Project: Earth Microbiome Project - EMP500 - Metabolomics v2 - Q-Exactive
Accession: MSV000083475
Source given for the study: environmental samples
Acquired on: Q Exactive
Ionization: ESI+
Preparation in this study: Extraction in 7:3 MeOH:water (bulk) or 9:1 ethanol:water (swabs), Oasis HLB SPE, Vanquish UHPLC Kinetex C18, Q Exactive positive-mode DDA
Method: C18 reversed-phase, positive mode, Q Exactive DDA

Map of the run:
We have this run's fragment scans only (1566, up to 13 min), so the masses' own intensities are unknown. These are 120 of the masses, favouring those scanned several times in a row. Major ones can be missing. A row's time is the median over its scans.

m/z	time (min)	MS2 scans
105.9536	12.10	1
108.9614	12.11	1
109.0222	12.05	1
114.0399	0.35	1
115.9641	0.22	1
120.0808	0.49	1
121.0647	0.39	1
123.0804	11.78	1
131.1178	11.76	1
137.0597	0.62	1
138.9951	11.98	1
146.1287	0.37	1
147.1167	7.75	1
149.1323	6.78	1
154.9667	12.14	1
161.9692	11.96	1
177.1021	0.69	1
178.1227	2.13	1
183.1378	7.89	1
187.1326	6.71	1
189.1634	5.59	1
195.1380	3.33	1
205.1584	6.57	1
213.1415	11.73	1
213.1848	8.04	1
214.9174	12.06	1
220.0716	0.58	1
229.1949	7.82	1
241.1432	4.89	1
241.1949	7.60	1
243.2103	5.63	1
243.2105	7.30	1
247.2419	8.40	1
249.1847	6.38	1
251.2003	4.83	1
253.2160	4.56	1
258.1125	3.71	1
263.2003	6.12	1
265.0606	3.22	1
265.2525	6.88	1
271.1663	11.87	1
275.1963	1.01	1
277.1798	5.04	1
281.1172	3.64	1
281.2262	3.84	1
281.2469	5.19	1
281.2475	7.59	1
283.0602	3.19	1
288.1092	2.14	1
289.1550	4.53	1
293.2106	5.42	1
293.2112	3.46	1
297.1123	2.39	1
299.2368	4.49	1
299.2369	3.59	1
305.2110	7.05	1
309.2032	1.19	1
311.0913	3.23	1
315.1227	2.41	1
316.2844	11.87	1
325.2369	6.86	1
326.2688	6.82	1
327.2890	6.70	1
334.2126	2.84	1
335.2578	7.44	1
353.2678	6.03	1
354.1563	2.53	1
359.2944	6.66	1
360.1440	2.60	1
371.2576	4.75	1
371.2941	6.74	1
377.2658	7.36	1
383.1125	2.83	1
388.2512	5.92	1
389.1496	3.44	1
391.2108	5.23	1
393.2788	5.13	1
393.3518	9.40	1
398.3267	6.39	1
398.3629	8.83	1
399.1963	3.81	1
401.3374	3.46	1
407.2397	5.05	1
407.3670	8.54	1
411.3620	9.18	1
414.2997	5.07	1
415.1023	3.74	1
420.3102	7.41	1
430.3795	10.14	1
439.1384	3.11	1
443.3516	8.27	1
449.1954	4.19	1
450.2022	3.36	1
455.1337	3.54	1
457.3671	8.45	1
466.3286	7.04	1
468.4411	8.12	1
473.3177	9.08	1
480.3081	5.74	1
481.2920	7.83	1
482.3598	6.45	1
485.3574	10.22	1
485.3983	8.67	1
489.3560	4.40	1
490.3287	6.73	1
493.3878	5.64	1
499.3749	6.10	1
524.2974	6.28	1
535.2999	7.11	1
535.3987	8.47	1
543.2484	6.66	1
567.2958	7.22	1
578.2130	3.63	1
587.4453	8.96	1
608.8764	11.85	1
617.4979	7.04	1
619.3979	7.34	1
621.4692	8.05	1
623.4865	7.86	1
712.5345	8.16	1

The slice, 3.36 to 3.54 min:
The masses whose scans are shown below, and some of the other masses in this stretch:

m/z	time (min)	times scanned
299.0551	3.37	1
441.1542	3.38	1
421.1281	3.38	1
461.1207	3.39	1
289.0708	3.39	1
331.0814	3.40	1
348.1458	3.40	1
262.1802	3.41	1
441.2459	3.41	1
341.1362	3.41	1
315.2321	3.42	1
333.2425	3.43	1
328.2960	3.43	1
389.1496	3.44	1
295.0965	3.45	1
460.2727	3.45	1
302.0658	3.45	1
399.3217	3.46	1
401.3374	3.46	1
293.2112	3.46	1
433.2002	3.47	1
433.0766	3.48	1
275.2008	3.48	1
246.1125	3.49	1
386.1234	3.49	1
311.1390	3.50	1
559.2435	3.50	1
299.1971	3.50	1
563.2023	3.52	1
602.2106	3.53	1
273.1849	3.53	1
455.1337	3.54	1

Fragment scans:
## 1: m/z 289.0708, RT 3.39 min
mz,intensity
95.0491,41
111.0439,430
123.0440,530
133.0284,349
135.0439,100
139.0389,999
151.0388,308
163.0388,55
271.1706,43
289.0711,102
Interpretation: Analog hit: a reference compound | O=c1cc(-c2ccc(O)c(O)c2O)oc2ccccc12 | [M+H]+ | delta +18.0106 | +H2O. That gives C15H13O6+. The formula is firmer than the structure.
Peak assignments: 289.0711 C15H13O6+ (precursor) | 151.0388 C8H7O3+ | 139.0389 C7H7O3+ | 133.0284 C8H5O2+ | 123.0440 C7H7O2+ | 111.0439 C6H7O2+ | 95.0491 C6H7O+

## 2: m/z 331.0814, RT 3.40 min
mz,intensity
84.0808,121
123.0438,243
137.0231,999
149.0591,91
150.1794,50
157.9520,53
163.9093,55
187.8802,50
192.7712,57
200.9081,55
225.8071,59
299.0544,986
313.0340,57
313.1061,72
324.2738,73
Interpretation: Neutral losses: CH4O to 299.0544. Low-mass fragments fit 123.0438 C7H7O2+, 84.0808 C5H10N+.

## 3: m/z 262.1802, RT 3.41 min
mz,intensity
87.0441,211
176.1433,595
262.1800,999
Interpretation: Composition C16H24NO2+; not identified further. (p = 0.94).
Peak assignments: 262.1800 C16H24NO2+ (precursor) | 176.1433 C12H18N+ loss of C4H6O2 | 87.0441 C4H7O2+

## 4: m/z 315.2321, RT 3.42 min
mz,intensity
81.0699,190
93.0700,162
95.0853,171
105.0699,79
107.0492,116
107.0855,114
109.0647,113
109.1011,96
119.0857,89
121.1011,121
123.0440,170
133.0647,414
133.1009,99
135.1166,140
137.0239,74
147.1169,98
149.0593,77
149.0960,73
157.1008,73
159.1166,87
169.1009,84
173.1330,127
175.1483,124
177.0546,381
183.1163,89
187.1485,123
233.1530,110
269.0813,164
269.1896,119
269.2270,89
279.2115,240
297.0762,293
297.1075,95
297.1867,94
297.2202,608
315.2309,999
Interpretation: Neutral losses: 2 H2O to 279.2115, CH2O2 to 269.2270, C2H6O to 269.1896. Low-mass fragments fit 169.1009 C13H13+, 159.1166 C12H15+, 157.1008 C12H13+, 149.0960 C10H13O+, 123.0440 C7H7O2+, 119.0857 C9H11+, 109.1011 C8H13+, 109.0647 C7H9O+, 107.0855 C8H11+, 107.0492 C7H7O+, 105.0699 C8H9+, 95.0853 C7H11+, 93.0700 C7H9+, 81.0699 C6H9+.

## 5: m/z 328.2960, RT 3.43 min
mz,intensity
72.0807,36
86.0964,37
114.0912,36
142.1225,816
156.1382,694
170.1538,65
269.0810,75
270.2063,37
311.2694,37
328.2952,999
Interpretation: Composition C18H38N3O2+; not identified further. (p = 0.98).
Peak assignments: 328.2952 C18H38N3O2+ (precursor) | 311.2694 C18H35N2O2+ loss of NH3 | 170.1538 C10H20NO+ | 156.1382 C9H18NO+ | 142.1225 C8H16NO+ | 114.0912 C6H12NO+ | 86.0964 C5H12N+ | 72.0807 C4H10N+

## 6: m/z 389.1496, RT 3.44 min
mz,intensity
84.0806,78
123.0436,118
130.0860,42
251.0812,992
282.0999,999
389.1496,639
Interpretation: Formula candidates: C23H21N2O4+, score 0.65. Under C23H21N2O4+: assigned product ions: 251.0812 C15H11N2O2+, 130.0860 C6H12NO2+, 123.0436 C7H7O2+, 84.0806 C5H10N+.

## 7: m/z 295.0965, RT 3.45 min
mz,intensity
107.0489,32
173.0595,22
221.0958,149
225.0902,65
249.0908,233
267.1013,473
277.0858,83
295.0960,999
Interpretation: Composition C18H15O4+; not identified further. (p = 1.00).
Peak assignments: 295.0960 C18H15O4+ (precursor) | 277.0858 C18H13O3+ loss of H2O | 267.1013 C17H15O3+ loss of CO | 249.0908 C17H13O2+ loss of CH2O2 | 225.0902 C15H13O2+ loss of C3H2O2 | 221.0958 C16H13O+ loss of C2H2O3 | 173.0595 C11H9O2+ | 107.0489 C7H7O+

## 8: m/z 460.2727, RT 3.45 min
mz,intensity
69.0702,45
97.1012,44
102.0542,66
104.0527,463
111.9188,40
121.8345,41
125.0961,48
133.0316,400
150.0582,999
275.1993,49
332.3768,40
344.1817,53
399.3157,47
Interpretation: Formula candidates: C23H42NO6S+, score 0.44.

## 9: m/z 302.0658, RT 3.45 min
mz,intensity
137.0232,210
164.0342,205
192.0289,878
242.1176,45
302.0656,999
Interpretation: Tentative composition C15H12NO6+. (p = 0.77).
Peak assignments: 302.0656 C15H12NO6+ (precursor) | 192.0289 C9H6NO4+ | 164.0342 C8H6NO3+ | 137.0232 C7H5O3+
Structure candidates for C15H11NO6 [M+H]+, most likely first: O=C(C=Cc1ccc(O)c([N+](=O)[O-])c1)c1ccc(O)cc1O: 0.10 | 2-(3,4-dihydroxyphenyl)-3,5,7-trihydroxy-1H-quinolin-4-one, O=c1c(O)c(-c2ccc(O)c(O)c2)[nH]c2cc(O)cc(O)c12: 0.05 | none of these: 0.85

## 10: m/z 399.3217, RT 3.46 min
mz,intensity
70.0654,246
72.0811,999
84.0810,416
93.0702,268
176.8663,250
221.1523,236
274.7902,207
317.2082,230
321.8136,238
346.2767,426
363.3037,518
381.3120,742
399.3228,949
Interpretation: Tentative composition C22H43N2O4+. A better scan would help confirm this. (p = 0.85).
Peak assignments: 399.3228 C22H43N2O4+ (precursor) | 381.3120 C22H41N2O3+ loss of H2O | 93.0702 C7H9+ | 84.0810 C5H10N+ | 72.0811 C4H10N+ | 70.0654 C4H8N+

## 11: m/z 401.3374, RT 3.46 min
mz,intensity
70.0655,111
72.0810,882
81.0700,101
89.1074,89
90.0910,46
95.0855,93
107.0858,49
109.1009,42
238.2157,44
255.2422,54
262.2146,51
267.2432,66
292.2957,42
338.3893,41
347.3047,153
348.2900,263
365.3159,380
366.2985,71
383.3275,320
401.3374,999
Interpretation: Likely formula C22H44N2O4 ([M+H]+, ion C22H45N2O4+). (p = 0.88).
Peak assignments: 401.3374 C22H45N2O4+ (precursor) | 383.3275 C22H43N2O3+ loss of H2O | 365.3159 C22H41N2O2+ loss of 2 H2O | 348.2900 C22H38NO2+ loss of 2 H2O + NH3 | 347.3047 C22H39N2O+ loss of 3 H2O | 267.2432 C16H31N2O+ | 255.2422 C15H31N2O+ | 238.2157 C15H28NO+ | 109.1009 C8H13+ | 107.0858 C8H11+ | 95.0855 C7H11+ | 90.0910 C4H12NO+ | 89.1074 C4H13N2+ | 81.0700 C6H9+ | 72.0810 C4H10N+ | 70.0655 C4H8N+

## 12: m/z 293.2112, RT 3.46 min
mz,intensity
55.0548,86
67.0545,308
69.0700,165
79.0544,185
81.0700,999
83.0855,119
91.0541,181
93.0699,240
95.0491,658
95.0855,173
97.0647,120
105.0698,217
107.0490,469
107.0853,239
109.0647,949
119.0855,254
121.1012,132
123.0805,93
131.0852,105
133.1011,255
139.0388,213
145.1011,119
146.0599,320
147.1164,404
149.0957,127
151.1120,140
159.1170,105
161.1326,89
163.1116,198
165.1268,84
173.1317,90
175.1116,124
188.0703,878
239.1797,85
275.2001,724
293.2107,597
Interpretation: Composition C18H29O3+; not identified further. (p = 1.00). Likely class: Fatty Acyls.
Peak assignments: 293.2107 C18H29O3+ (precursor) | 275.2001 C18H27O2+ loss of H2O | 239.1797 C18H23+ loss of 3 H2O | 175.1116 C12H15O+ | 173.1317 C13H17+ | 165.1268 C11H17O+ | 163.1116 C11H15O+ | 161.1326 C12H17+ | 159.1170 C12H15+ | 151.1120 C10H15O+ | 149.0957 C10H13O+ | 145.1011 C11H13+ | 139.0388 C7H7O3+ | 131.0852 C10H11+ | 123.0805 C8H11O+ | 119.0855 C9H11+ | 109.0647 C7H9O+ | 107.0853 C8H11+ | 107.0490 C7H7O+ | 105.0698 C8H9+ | 97.0647 C6H9O+ | 95.0855 C7H11+ | 95.0491 C6H7O+ | 93.0699 C7H9+ | 91.0541 C7H7+ | 83.0855 C6H11+ | 81.0700 C6H9+ | 79.0544 C6H7+ | 69.0700 C5H9+ | 67.0545 C5H7+ | 55.0548 C4H7+

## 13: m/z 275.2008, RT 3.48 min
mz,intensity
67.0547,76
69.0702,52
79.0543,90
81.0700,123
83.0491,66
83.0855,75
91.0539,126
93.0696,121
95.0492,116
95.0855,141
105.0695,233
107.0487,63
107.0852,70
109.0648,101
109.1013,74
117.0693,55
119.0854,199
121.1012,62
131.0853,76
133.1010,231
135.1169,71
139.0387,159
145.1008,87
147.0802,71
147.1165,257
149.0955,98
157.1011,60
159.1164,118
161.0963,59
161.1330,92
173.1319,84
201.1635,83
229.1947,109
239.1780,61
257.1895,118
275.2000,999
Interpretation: Composition C18H27O2+; not identified further. (p = 1.00). Likely class: Fatty Acyls.
Peak assignments: 275.2000 C18H27O2+ (precursor) | 257.1895 C18H25O+ loss of H2O | 229.1947 C17H25+ loss of CH2O2 | 201.1635 C15H21+ loss of C3H6O2 | 173.1319 C13H17+ | 161.1330 C12H17+ | 161.0963 C11H13O+ | 159.1164 C12H15+ | 157.1011 C12H13+ | 149.0955 C10H13O+ | 147.0802 C10H11O+ | 145.1008 C11H13+ | 131.0853 C10H11+ | 119.0854 C9H11+ | 117.0693 C9H9+ | 109.1013 C8H13+ | 109.0648 C7H9O+ | 107.0852 C8H11+ | 107.0487 C7H7O+ | 105.0695 C8H9+ | 95.0855 C7H11+ | 95.0492 C6H7O+ | 93.0696 C7H9+ | 91.0539 C7H7+ | 83.0855 C6H11+ | 83.0491 C5H7O+ | 81.0700 C6H9+ | 79.0543 C6H7+ | 69.0702 C5H9+ | 67.0547 C5H7+

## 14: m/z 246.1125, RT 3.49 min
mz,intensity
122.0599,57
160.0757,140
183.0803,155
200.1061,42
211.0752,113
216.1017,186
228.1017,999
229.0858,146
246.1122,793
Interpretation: Composition C14H16NO3+; not identified further. (p = 0.99).
Peak assignments: 246.1122 C14H16NO3+ (precursor) | 229.0858 C14H13O3+ loss of NH3 | 228.1017 C14H14NO2+ loss of H2O | 216.1017 C13H14NO2+ loss of CH2O | 211.0752 C14H11O2+ loss of H2O + NH3 | 200.1061 C13H14NO+ loss of CH2O2 | 183.0803 C13H11O+ loss of CH5NO2 | 160.0757 C10H10NO+ loss of C4H6O2 | 122.0599 C7H8NO+

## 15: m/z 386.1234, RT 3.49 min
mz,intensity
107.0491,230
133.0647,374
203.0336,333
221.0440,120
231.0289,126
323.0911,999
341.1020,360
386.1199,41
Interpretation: Tentative composition C20H20NO7+. (p = 0.66).
Peak assignments: 386.1199 C20H20NO7+ (precursor) | 341.1020 C19H17O6+ loss of CH3NO | 323.0911 C19H15O5+ loss of CH5NO2 | 231.0289 C12H7O5+ | 221.0440 C11H9O5+ | 203.0336 C11H7O4+ | 133.0647 C9H9O+ | 107.0491 C7H7O+

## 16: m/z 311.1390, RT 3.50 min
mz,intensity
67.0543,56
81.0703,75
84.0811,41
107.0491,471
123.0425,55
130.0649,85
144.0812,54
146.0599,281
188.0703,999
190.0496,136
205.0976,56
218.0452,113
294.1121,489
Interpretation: C18H18N2O3, [M+H]+: c1cccc(O)c1CNC(Cc1c[nH]c2ccccc12)C(=O)O or an isomer (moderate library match).
Peak assignments: 294.1121 C18H16NO3+ loss of NH3 | 205.0976 C11H13N2O2+ | 188.0703 C11H10NO2+ | 146.0599 C9H8NO+ | 144.0812 C10H10N+ | 130.0649 C9H8N+ | 107.0491 C7H7O+

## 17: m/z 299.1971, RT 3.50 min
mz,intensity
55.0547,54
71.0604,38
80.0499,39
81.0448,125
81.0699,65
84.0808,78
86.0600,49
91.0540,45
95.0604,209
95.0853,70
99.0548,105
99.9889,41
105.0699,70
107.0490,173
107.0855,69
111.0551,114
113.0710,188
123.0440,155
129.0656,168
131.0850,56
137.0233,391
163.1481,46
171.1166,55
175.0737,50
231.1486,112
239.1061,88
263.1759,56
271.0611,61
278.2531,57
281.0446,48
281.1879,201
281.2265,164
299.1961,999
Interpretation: Composition C15H27N2O4+; not identified further. A better scan would help confirm this. (p = 0.91).
Peak assignments: 299.1961 C15H27N2O4+ (precursor) | 263.1759 C15H23N2O2+ loss of 2 H2O | 231.1486 C14H19N2O+ | 171.1166 C13H15+ | 163.1481 C12H19+ | 137.0233 C7H5O3+ | 131.0850 C10H11+ | 129.0656 C5H9N2O2+ | 123.0440 C7H7O2+ | 113.0710 C5H9N2O+ | 111.0551 C5H7N2O+ | 107.0855 C8H11+ | 107.0490 C7H7O+ | 105.0699 C8H9+ | 99.0548 C4H7N2O+ | 95.0853 C7H11+ | 95.0604 C5H7N2+ | 91.0540 C7H7+ | 86.0600 C4H8NO+ | 84.0808 C5H10N+ | 81.0699 C6H9+ | 81.0448 C4H5N2+ | 80.0499 C5H6N+ | 71.0604 C3H7N2+ | 55.0547 C4H7+

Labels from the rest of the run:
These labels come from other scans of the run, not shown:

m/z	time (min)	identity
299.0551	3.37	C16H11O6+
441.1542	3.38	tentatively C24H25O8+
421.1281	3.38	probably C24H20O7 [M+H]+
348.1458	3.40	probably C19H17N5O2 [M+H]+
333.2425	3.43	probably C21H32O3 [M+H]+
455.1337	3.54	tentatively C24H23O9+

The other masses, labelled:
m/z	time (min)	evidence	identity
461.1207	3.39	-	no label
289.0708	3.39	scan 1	C15H13O6+
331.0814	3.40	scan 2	no label
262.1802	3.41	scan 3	C16H24NO2+
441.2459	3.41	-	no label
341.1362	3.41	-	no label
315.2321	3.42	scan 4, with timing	probably [M+H-H2O]+ of the molecule that gives 333.2425 (C21H32O3)
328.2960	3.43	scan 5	C18H38N3O2+
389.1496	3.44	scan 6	no label
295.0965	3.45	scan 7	C18H15O4+
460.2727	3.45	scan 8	no label
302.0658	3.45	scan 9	tentatively C15H12NO6+
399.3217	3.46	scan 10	tentatively C22H43N2O4+
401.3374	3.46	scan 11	probably C22H44N2O4 [M+H]+
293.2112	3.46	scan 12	C18H29O3+
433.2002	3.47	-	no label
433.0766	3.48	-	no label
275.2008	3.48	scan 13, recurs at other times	C18H27O2+ (perhaps background, or a peak's tail)
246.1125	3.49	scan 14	C14H16NO3+
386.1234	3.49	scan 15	tentatively C20H20NO7+
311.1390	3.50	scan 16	tentatively O=C(O)C(Cc1c[nH]c2ccccc12)NCc1ccccc1O or an isomer, C18H18N2O3 [M+H]+
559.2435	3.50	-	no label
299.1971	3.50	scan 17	probably C15H27N2O4+
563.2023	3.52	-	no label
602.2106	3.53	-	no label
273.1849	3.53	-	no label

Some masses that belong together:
- At 3.43 min, 2 masses probably come from one molecule, C21H32O3: 333.2425 [M+H]+ and 315.2321 [M+H-H2O]+.